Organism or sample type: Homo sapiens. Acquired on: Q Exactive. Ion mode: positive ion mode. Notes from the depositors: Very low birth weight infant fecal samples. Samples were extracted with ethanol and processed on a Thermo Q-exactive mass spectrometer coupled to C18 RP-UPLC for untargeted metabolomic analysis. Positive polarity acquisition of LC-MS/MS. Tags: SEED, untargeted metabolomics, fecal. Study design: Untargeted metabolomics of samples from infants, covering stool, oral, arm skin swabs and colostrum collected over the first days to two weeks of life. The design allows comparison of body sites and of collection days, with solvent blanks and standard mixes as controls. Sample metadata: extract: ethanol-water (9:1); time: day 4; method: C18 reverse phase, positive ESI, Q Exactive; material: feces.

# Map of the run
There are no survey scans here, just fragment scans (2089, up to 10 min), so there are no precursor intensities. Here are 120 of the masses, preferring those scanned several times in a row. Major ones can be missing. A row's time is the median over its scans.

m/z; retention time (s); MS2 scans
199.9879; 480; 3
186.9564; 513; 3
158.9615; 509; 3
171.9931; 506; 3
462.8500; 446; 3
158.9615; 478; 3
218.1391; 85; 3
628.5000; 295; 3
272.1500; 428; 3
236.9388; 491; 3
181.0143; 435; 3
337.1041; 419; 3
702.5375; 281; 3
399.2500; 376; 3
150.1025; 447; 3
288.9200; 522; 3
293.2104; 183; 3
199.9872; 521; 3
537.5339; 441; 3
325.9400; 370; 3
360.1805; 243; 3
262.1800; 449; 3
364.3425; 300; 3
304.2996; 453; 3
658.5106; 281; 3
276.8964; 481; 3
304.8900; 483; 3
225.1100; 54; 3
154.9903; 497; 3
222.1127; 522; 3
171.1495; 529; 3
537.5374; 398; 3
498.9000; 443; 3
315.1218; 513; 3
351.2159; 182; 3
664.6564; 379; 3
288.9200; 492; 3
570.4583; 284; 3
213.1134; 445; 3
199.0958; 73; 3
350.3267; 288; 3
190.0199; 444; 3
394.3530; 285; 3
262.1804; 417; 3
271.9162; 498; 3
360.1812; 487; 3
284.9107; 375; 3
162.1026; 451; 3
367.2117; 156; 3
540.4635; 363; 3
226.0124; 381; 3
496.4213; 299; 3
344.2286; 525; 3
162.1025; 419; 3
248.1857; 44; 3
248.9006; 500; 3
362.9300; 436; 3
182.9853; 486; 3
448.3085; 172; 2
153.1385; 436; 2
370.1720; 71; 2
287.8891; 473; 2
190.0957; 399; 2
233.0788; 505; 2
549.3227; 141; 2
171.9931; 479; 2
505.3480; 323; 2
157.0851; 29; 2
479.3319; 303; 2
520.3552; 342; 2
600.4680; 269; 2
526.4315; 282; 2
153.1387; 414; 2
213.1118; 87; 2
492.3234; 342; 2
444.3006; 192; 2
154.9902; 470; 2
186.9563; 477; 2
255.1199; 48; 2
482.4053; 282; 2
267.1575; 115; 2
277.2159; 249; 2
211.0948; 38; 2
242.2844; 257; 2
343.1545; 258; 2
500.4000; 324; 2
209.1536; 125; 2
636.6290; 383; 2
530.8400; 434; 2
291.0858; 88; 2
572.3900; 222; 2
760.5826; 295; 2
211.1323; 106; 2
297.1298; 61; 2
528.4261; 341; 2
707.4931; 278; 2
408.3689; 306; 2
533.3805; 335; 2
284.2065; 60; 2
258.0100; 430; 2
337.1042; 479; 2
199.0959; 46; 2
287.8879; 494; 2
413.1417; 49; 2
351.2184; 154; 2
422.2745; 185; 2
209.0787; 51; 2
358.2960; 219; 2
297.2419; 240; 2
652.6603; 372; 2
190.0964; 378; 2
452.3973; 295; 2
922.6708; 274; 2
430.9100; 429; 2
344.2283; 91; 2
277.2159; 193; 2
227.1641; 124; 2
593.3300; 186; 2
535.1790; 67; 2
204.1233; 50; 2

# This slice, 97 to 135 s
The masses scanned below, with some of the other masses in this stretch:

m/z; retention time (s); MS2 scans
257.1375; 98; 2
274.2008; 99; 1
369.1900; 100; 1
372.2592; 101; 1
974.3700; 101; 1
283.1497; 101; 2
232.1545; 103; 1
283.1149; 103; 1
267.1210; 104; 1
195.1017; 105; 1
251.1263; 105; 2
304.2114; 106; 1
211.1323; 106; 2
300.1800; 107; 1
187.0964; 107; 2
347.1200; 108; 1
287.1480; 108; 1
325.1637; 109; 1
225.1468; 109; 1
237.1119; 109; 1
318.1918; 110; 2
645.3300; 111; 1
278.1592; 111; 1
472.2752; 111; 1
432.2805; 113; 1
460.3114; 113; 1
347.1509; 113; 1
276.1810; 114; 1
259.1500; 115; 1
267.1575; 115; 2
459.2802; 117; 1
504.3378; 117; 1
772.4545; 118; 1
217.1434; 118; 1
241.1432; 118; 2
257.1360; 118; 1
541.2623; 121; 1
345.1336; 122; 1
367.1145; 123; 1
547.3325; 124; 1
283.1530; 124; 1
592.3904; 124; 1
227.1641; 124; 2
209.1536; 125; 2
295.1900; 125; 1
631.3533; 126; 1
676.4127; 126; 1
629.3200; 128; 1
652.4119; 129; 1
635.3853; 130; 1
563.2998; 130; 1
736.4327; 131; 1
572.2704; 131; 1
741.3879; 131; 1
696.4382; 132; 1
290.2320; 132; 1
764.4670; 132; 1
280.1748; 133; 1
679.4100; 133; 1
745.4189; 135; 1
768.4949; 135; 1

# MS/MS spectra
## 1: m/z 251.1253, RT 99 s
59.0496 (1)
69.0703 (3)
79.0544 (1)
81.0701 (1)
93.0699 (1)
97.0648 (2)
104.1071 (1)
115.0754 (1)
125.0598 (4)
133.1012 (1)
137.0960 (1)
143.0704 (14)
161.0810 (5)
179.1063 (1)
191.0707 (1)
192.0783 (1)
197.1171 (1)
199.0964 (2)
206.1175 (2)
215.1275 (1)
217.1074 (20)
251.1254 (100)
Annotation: Ion formula probably C12H20NaO4+.
Peaks:
- 251.1254 precursor
- 215.1275 C11H19O4+
- 199.0964 C10H15O4+
- 197.1171 C11H17O3+
- 179.1063 C11H15O2+
- 161.0810 C7H13O4+
- 143.0704 C7H11O3+
- 133.1012 C10H13+
- 125.0598 C7H9O2+
- 115.0754 C6H11O2+
- 97.0648 C6H9O+
- 93.0699 C7H9+
- 69.0703 C5H9+
- 59.0496 C3H7O+

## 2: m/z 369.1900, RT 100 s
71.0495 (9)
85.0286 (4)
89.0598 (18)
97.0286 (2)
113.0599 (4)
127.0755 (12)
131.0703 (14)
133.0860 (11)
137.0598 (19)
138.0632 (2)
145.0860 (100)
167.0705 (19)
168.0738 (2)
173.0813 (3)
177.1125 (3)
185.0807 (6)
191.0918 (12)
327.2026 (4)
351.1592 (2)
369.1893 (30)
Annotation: Composition C19H29O7+; not identified further. This scan alone may not settle the call.
Peaks:
- 369.1893 precursor
- 191.0918 C8H15O5+
- 185.0807 C9H13O4+
- 167.0705 C9H11O3+
- 145.0860 C7H13O3+
- 137.0598 C8H9O2+
- 133.0860 C6H13O3+
- 131.0703 C6H11O3+
- 127.0755 C7H11O2+
- 89.0598 C4H9O2+
- 71.0495 C4H7O+

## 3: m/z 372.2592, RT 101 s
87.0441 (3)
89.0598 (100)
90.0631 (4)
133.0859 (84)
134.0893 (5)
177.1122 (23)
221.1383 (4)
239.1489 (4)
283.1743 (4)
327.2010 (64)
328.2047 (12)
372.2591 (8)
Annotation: Ion C16H38NO8+, likely [M+NH4]+ of C16H34O8; structure open.
Peaks:
- 372.2591 precursor
- 327.2010 C14H31O8+
- 239.1489 C10H23O6+
- 177.1122 C8H17O4+
- 133.0859 C6H13O3+
- 89.0598 C4H9O2+

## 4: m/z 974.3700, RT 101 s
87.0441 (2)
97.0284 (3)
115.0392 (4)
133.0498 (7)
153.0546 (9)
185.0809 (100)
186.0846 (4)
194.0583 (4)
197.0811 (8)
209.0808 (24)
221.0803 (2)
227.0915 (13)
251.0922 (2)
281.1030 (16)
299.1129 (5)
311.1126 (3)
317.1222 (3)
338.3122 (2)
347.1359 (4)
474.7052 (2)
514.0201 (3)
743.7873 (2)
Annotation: Ion formula probably C40H64NO26+.
Peaks:
- 299.1129 C14H19O7+
- 281.1030 C14H17O6+
- 227.0915 C11H15O5+
- 209.0808 C11H13O4+
- 197.0811 C10H13O4+
- 185.0809 C9H13O4+
- 153.0546 C8H9O3+
- 133.0498 C5H9O4+

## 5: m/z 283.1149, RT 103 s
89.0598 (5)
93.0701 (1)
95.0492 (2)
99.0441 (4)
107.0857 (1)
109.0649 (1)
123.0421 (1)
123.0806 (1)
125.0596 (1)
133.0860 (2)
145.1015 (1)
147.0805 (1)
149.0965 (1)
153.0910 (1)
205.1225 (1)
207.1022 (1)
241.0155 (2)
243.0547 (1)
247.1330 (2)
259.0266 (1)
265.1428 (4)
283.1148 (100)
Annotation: Small ions: 145.1015 C11H13+, 107.0857 C8H11+, 93.0701 C7H9+, 89.0598 C4H9O2+.

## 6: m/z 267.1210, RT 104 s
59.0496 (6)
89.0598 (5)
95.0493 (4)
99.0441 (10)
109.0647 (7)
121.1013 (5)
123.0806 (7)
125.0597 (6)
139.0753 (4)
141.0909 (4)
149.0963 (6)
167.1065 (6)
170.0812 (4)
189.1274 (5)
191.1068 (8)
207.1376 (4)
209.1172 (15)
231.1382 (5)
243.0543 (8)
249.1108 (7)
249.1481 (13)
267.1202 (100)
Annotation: Ion C12H20NaO5+, likely [M+Na]+ of C12H20O5; structure open.
Peaks:
- 267.1202 precursor
- 249.1108 C12H18NaO4+
- 209.1172 C12H17O3+
- 191.1068 C12H15O2+
- 167.1065 C10H15O2+
- 149.0963 C10H13O+
- 141.0909 C8H13O2+
- 139.0753 C8H11O2+
- 125.0597 C7H9O2+
- 123.0806 C8H11O+
- 109.0647 C7H9O+
- 99.0441 C5H7O2+
- 95.0493 C6H7O+
- 89.0598 C4H9O2+
- 59.0496 C3H7O+

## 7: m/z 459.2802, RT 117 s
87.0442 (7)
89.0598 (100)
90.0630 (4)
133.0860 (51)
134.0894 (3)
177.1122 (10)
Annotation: Likely decaethylene glycol, OCCOCCOCCOCCOCCOCCOCCOCCOCCOCCO (C20H42O11, [M+H]+).
Peaks:
- 177.1122 C8H17O4+ (piece *CCOCCOCCOCCO)
- 133.0860 C6H13O3+ (piece *CCOCCOCCO)
- 89.0598 C4H9O2+ (piece *CCOCCO)
- 87.0442 C4H7O2+
Structure candidates for C20H42O11 [M+H]+, most likely first:
- decaethylene glycol, OCCOCCOCCOCCOCCOCCOCCOCCOCCOCCO 0.78
- not listed 0.22

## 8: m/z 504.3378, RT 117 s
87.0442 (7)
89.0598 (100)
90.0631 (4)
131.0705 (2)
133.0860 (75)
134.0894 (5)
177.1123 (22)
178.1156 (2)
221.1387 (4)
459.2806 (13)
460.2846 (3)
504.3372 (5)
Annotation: Tentatively CCOCCOCCOCCOCCOCCOCCOCCOCCOCCOCCO (C22H46O11, [M+NH4]+).
Peaks:
- 504.3372 precursor
- 459.2806 C20H43O11+
- 177.1123 C8H17O4+
- 133.0860 C6H13O3+
- 89.0598 C4H9O2+
- 87.0442 C4H7O2+
Structure candidates for C22H46O11 [M+NH4]+, most likely first:
- CCOCCOCCOCCOCCOCCOCCOCCOCCOCCOCCO 0.64
- OCCOCCOCCOCCOCCCCOCCOCCOCCOCCOCCO 0.03
- not listed 0.33

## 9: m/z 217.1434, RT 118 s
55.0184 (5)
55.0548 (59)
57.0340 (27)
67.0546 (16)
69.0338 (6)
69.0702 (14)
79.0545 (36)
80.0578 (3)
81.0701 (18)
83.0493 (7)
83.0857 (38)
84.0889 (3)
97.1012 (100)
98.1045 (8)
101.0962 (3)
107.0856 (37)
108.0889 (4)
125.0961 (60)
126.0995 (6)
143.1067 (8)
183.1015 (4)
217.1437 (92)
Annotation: Tentatively the lipid MG 8:0;O (C11H22O5, [M+H-H2O]+).
Peaks:
- 217.1437 precursor
- 143.1067 C8H15O2+
- 125.0961 C8H13O+
- 107.0856 C8H11+
- 97.1012 C7H13+
- 83.0857 C6H11+
- 83.0493 C5H7O+
- 81.0701 C6H9+
- 79.0545 C6H7+
- 69.0702 C5H9+
- 69.0338 C4H5O+
- 67.0546 C5H7+
- 57.0340 C3H5O+
- 55.0548 C4H7+
- 55.0184 C3H3O+

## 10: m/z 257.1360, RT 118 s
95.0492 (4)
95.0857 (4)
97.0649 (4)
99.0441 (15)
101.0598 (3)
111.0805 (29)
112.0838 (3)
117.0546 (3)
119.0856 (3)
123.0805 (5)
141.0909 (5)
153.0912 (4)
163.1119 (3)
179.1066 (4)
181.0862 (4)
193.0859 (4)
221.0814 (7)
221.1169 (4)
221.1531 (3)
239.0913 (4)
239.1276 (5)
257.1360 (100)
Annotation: Ion C11H22NaO5+, likely [M+Na]+ of C11H22O5; structure open. Another ion of the same compound would help confirm this.
Peaks:
- 257.1360 precursor
- 179.1066 C11H15O2+
- 163.1119 C11H15O+
- 153.0912 C9H13O2+
- 141.0909 C8H13O2+
- 123.0805 C8H11O+
- 119.0856 C9H11+
- 117.0546 C5H9O3+
- 111.0805 C7H11O+
- 101.0598 C5H9O2+
- 99.0441 C5H7O2+
- 97.0649 C6H9O+
- 95.0857 C7H11+
- 95.0492 C6H7O+

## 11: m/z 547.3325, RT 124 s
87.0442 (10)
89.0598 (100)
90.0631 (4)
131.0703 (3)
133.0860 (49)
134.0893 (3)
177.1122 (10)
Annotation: Likely dodecaethylene glycol, OCCOCCOCCOCCOCCOCCOCCOCCOCCOCCOCCOCCO (C24H50O13, [M+H]+).
Peaks:
- 177.1122 C8H17O4+ (piece *CCOCCOCCOCCO)
- 133.0860 C6H13O3+ (piece *CCOCCOCCO)
- 89.0598 C4H9O2+ (piece *CCOCCO)
- 87.0442 C4H7O2+
Structure candidates for C24H50O13 [M+H]+, most likely first:
- dodecaethylene glycol, OCCOCCOCCOCCOCCOCCOCCOCCOCCOCCOCCOCCO 0.84
- not listed 0.16

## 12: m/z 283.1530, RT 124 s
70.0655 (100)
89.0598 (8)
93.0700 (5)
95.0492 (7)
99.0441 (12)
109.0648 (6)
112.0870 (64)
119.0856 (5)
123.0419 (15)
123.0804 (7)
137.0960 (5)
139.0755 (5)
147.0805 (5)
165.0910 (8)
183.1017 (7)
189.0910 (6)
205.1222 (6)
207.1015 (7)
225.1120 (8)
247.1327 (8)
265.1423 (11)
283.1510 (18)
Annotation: Mass differences fit H2O to 265.1423. Small ions: 89.0598 C4H9O2+, 70.0655 C4H8N+.

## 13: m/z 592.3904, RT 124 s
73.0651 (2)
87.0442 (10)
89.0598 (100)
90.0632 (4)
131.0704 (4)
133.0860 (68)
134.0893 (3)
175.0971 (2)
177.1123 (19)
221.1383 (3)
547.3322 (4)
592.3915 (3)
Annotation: Ion C26H58NO13+, likely [M+NH4]+ of C26H54O13; structure open. Class: Organooxygen compounds.
Peaks:
- 592.3915 precursor
- 547.3322 C24H51O13+
- 177.1123 C8H17O4+
- 133.0860 C6H13O3+
- 131.0704 C6H11O3+
- 89.0598 C4H9O2+
- 87.0442 C4H7O2+
Structure candidates for C26H54O13 [M+NH4]+, most likely first:
- CCOCCOCCOCCOCCOCCOCCOCCOCCOCCOCCOCCOCCO 0.43
- OCCOCCOCCOCCOCCOCCCCOCCOCCOCCOCCOCCOCCO 0.05
- not listed 0.52

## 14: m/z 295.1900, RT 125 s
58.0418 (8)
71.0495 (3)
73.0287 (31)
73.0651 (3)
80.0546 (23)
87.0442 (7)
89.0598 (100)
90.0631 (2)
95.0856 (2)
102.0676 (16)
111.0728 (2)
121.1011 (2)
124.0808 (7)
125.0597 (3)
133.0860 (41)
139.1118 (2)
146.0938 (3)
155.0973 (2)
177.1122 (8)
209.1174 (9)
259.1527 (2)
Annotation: Composition C17H27O4+; not identified further. This scan alone may not settle the call.
Peaks:
- 209.1174 C12H17O3+
- 87.0442 C4H7O2+
- 73.0287 C3H5O2+

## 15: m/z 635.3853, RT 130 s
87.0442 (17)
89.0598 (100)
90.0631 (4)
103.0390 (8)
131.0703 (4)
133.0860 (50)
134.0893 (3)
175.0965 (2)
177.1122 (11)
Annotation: Likely HO-PEG14-OH, OCCOCCOCCOCCOCCOCCOCCOCCOCCOCCOCCOCCOCCOCCO (C28H58O15, [M+H]+).
Peaks:
- 177.1122 C8H17O4+ (piece *CCOCCOCCOCCO)
- 133.0860 C6H13O3+ (piece *CCOCCOCCO)
- 131.0703 C6H11O3+
- 103.0390 C4H7O3+
- 89.0598 C4H9O2+ (piece *CCOCCO)
- 87.0442 C4H7O2+
Structure candidates for C28H58O15 [M+H]+, most likely first:
- HO-PEG14-OH, OCCOCCOCCOCCOCCOCCOCCOCCOCCOCCOCCOCCOCCOCCO 0.83
- not listed 0.17

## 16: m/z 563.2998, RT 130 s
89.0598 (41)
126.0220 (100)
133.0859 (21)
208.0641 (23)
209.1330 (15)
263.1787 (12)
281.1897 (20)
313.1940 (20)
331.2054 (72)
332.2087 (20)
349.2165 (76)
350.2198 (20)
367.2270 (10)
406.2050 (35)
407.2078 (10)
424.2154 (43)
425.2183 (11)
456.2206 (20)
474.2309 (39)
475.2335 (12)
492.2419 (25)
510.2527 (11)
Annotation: Ion formula probably C26H47N2O9S+. Another ion of the same compound would help confirm this.
Peaks:
- 510.2527 C26H40NO7S+
- 492.2419 C26H38NO6S+
- 474.2309 C26H36NO5S+
- 456.2206 C22H34NO9+
- 406.2050 C18H32NO9+
- 331.2054 C16H31N2O3S+
- 313.1940 C16H29N2O2S+
- 208.0641 C7H14NO4S+
- 133.0859 C6H13O3+
- 126.0220 C2H8NO3S+
- 89.0598 C4H9O2+

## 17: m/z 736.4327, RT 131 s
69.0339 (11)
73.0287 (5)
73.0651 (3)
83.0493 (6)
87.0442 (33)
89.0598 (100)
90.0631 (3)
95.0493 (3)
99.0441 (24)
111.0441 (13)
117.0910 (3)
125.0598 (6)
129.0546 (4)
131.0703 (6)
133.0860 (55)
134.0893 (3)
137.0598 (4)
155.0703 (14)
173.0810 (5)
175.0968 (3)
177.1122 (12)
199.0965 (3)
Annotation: Ion C32H66NO17+, likely [M+NH4]+ of C32H62O17; structure open.
Peaks:
- 177.1122 C8H17O4+
- 173.0810 C8H13O4+
- 155.0703 C8H11O3+
- 133.0860 C6H13O3+
- 131.0703 C6H11O3+
- 125.0598 C7H9O2+
- 111.0441 C6H7O2+
- 99.0441 C5H7O2+
- 89.0598 C4H9O2+
- 87.0442 C4H7O2+
- 83.0493 C5H7O+
- 73.0287 C3H5O2+
- 69.0339 C4H5O+
Structure candidates for C32H62O17 [M+NH4]+, most likely first:
- OCCOCCOCCOCCOCCOCCOCCOC1COC2C(OCCOCCOCCOCCOCCOCCO)COC12 (in silico) 0.12
- not listed 0.88

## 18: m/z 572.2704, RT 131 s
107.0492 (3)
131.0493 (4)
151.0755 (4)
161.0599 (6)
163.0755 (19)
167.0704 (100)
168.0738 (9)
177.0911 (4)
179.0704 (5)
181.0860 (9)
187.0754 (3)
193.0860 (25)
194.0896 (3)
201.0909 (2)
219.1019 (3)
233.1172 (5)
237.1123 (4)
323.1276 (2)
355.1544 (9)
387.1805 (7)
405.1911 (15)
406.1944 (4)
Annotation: Tentatively Ssioriside, COc1cc(CC(CO)C(COC2OCC(O)C(O)C2O)Cc2cc(OC)c(O)c(OC)c2)cc(OC)c1O or a related isomer (C27H38O12, [M+NH4]+).
Peaks:
- 405.1911 C22H29O7+
- 233.1172 C14H17O3+
- 193.0860 C11H13O3+
- 181.0860 C10H13O3+
- 179.0704 C10H11O3+
- 167.0704 C9H11O3+
- 163.0755 C10H11O2+
- 161.0599 C10H9O2+
- 151.0755 C9H11O2+
- 131.0493 C9H7O+

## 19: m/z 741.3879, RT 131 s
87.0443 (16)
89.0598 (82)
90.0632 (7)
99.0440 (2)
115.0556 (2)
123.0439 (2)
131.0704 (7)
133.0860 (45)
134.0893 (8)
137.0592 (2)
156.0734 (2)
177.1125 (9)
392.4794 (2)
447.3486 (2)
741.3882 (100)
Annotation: Appears at about the same time as scan 17, and the two masses fit one molecule, C32H62O17, as [M+NH4]+ there and [M+Na]+ here. That would make the ion C32H62NaO17+.
Peaks:
- 741.3882 precursor
- 177.1125 C8H17O4+
- 133.0860 C6H13O3+
- 131.0704 C6H11O3+
- 89.0598 C4H9O2+
- 87.0443 C4H7O2+

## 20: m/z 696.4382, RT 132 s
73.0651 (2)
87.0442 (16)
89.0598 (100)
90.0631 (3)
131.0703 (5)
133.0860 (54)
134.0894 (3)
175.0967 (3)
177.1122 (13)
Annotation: Likely HO-PEG15-OH, OCCOCCOCCOCCOCCOCCOCCOCCOCCOCCOCCOCCOCCOCCOCCO (C30H62O16, [M+NH4]+).
Peaks:
- 177.1122 C8H17O4+ (piece *CCOCCOCCOCCO)
- 133.0860 C6H13O3+ (piece *CCOCCOCCO)
- 131.0703 C6H11O3+
- 89.0598 C4H9O2+ (piece *CCOCCO)
- 87.0442 C4H7O2+
Structure candidates for C30H62O16 [M+NH4]+, most likely first:
- HO-PEG15-OH, OCCOCCOCCOCCOCCOCCOCCOCCOCCOCCOCCOCCOCCOCCOCCO 0.89
- not listed 0.11

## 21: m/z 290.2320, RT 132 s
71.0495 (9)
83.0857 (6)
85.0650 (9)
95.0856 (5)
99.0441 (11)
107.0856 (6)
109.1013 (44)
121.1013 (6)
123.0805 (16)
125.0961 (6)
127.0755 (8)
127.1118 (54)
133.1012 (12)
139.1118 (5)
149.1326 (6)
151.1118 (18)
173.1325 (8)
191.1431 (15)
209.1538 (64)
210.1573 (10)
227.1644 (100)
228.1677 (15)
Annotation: Ion C15H32NO4+, likely [M+NH4]+ of C15H28O4; structure open.
Peaks:
- 227.1644 C13H23O3+
- 209.1538 C13H21O2+
- 191.1431 C13H19O+
- 173.1325 C13H17+
- 151.1118 C10H15O+
- 149.1326 C11H17+
- 139.1118 C9H15O+
- 133.1012 C10H13+
- 127.1118 C8H15O+
- 127.0755 C7H11O2+
- 125.0961 C8H13O+
- 123.0805 C8H11O+
- 109.1013 C8H13+
- 107.0856 C8H11+
- 99.0441 C5H7O2+
- 95.0856 C7H11+
- 85.0650 C5H9O+
- 83.0857 C6H11+
- 71.0495 C4H7O+

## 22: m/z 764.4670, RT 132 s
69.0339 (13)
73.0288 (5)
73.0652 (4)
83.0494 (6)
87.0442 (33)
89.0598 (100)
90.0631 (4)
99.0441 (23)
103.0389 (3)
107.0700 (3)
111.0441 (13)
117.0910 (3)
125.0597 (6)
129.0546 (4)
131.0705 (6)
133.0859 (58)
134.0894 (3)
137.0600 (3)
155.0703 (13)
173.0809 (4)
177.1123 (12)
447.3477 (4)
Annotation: Small ions: 89.0598 C4H9O2+, 87.0442 C4H7O2+, 73.0288 C3H5O2+.

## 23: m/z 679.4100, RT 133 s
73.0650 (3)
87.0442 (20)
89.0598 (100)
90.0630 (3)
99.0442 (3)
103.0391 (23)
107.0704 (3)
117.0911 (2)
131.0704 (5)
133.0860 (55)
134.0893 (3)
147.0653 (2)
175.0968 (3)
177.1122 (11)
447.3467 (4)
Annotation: Elutes with scan 20, and together they fit one molecule, C30H62O16, as [M+NH4]+ there and [M+H]+ here. Likely HO-PEG15-OH, OCCOCCOCCOCCOCCOCCOCCOCCOCCOCCOCCOCCOCCOCCOCCO (C30H62O16, [M+H]+).
Peaks:
- 177.1122 C8H17O4+ (piece *CCOCCOCCOCCO)
- 133.0860 C6H13O3+ (piece *CCOCCOCCO)
- 131.0704 C6H11O3+
- 103.0391 C4H7O3+
- 89.0598 C4H9O2+ (piece *CCOCCO)
- 87.0442 C4H7O2+
Structure candidates for C30H62O16 [M+H]+, most likely first:
- HO-PEG15-OH, OCCOCCOCCOCCOCCOCCOCCOCCOCCOCCOCCOCCOCCOCCOCCO 0.86
- not listed 0.14

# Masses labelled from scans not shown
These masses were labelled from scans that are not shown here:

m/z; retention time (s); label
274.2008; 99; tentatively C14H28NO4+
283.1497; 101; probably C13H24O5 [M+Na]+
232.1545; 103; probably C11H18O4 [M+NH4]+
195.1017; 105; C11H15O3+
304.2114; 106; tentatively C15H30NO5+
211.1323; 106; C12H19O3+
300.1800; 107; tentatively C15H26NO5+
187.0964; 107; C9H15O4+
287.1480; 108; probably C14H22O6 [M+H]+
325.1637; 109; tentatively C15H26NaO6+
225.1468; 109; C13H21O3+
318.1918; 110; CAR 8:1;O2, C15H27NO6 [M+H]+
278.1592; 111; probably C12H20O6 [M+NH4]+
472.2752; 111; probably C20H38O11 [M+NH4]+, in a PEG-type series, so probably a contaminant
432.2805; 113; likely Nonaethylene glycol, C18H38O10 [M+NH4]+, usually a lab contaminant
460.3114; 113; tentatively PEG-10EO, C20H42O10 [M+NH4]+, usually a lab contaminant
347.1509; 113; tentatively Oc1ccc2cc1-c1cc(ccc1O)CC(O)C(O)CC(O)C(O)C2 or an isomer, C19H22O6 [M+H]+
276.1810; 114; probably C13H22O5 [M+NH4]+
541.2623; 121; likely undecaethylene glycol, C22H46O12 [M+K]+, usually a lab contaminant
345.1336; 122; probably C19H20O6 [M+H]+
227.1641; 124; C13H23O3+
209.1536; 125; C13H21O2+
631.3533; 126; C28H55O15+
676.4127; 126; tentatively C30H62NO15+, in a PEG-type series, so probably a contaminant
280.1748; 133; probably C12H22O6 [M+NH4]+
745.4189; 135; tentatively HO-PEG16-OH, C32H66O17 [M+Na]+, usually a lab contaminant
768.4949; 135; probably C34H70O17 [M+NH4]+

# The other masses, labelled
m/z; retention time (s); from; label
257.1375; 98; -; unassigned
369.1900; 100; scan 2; probably C19H29O7+
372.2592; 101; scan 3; probably C16H34O8 [M+NH4]+, in a PEG-type series, so probably a contaminant
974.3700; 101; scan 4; tentatively C40H64NO26+
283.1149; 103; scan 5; unassigned
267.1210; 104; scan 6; probably C12H20O5 [M+Na]+
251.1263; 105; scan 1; tentatively C12H20NaO4+
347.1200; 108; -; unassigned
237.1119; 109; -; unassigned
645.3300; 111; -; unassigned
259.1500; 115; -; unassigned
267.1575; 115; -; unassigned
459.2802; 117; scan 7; likely decaethylene glycol, C20H42O11 [M+H]+, usually a lab contaminant
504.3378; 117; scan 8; tentatively CCOCCOCCOCCOCCOCCOCCOCCOCCOCCOCCO, C22H46O11 [M+NH4]+, usually a lab contaminant
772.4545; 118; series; probably an ethoxylated polymer, one of a series with steps of C2H4O
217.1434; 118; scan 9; tentatively MG 8:0;O, C11H22O5 [M+H-H2O]+
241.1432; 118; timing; probably [M+H-H2O]+ of the molecule that gives 276.1810 (C13H22O5)
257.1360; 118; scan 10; probably C11H22O5 [M+Na]+
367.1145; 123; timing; probably [M+Na]+ of the molecule that gives 345.1336 (C19H20O6)
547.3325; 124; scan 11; likely dodecaethylene glycol, C24H50O13 [M+H]+, usually a lab contaminant
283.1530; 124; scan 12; unassigned
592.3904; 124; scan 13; probably C26H54O13 [M+NH4]+, in a PEG-type series, so probably a contaminant
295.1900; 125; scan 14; probably C17H27O4+
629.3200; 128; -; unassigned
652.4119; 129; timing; probably [M+NH4]+ of the molecule that gives 635.3853 (likely HO-PEG14-OH), usually a lab contaminant
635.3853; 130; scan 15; likely HO-PEG14-OH, C28H58O15 [M+H]+, usually a lab contaminant
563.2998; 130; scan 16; tentatively C26H47N2O9S+
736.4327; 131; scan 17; probably C32H62O17 [M+NH4]+, in a PEG-type series, so probably a contaminant
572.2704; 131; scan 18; tentatively Ssioriside or an isomer, C27H38O12 [M+NH4]+
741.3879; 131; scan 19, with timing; probably [M+Na]+ of the molecule that gives 736.4327 (C32H62O17), in a PEG-type series, so probably a contaminant
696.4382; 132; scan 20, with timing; probably [M+NH4]+ of the molecule that gives 679.4100 (likely HO-PEG15-OH), usually a lab contaminant
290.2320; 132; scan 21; probably C15H28O4 [M+NH4]+
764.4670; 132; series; probably an ethoxylated polymer, one of a series with steps of C2H4O
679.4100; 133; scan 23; likely HO-PEG15-OH, C30H62O16 [M+H]+, usually a lab contaminant

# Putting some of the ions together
- At 114 s, 2 masses probably come from one molecule, C13H22O5: 276.1810 [M+NH4]+ and 241.1432 [M+H-H2O]+.
- At 122 s, 2 masses probably come from one molecule, C19H20O6: 345.1336 [M+H]+ and 367.1145 [M+Na]+.
- At 130 s, 2 masses probably come from one molecule, likely HO-PEG14-OH (C28H58O15), usually a lab contaminant: 635.3853 [M+H]+ and 652.4119 [M+NH4]+.
- At 131 s, 2 masses probably come from one molecule, C32H62O17, in a PEG-type series, so probably a contaminant: 736.4327 [M+NH4]+ and 741.3879 [M+Na]+.
- At 133 s, 2 masses probably come from one molecule, likely HO-PEG15-OH (C30H62O16), usually a lab contaminant: 679.4100 [M+H]+ and 696.4382 [M+NH4]+.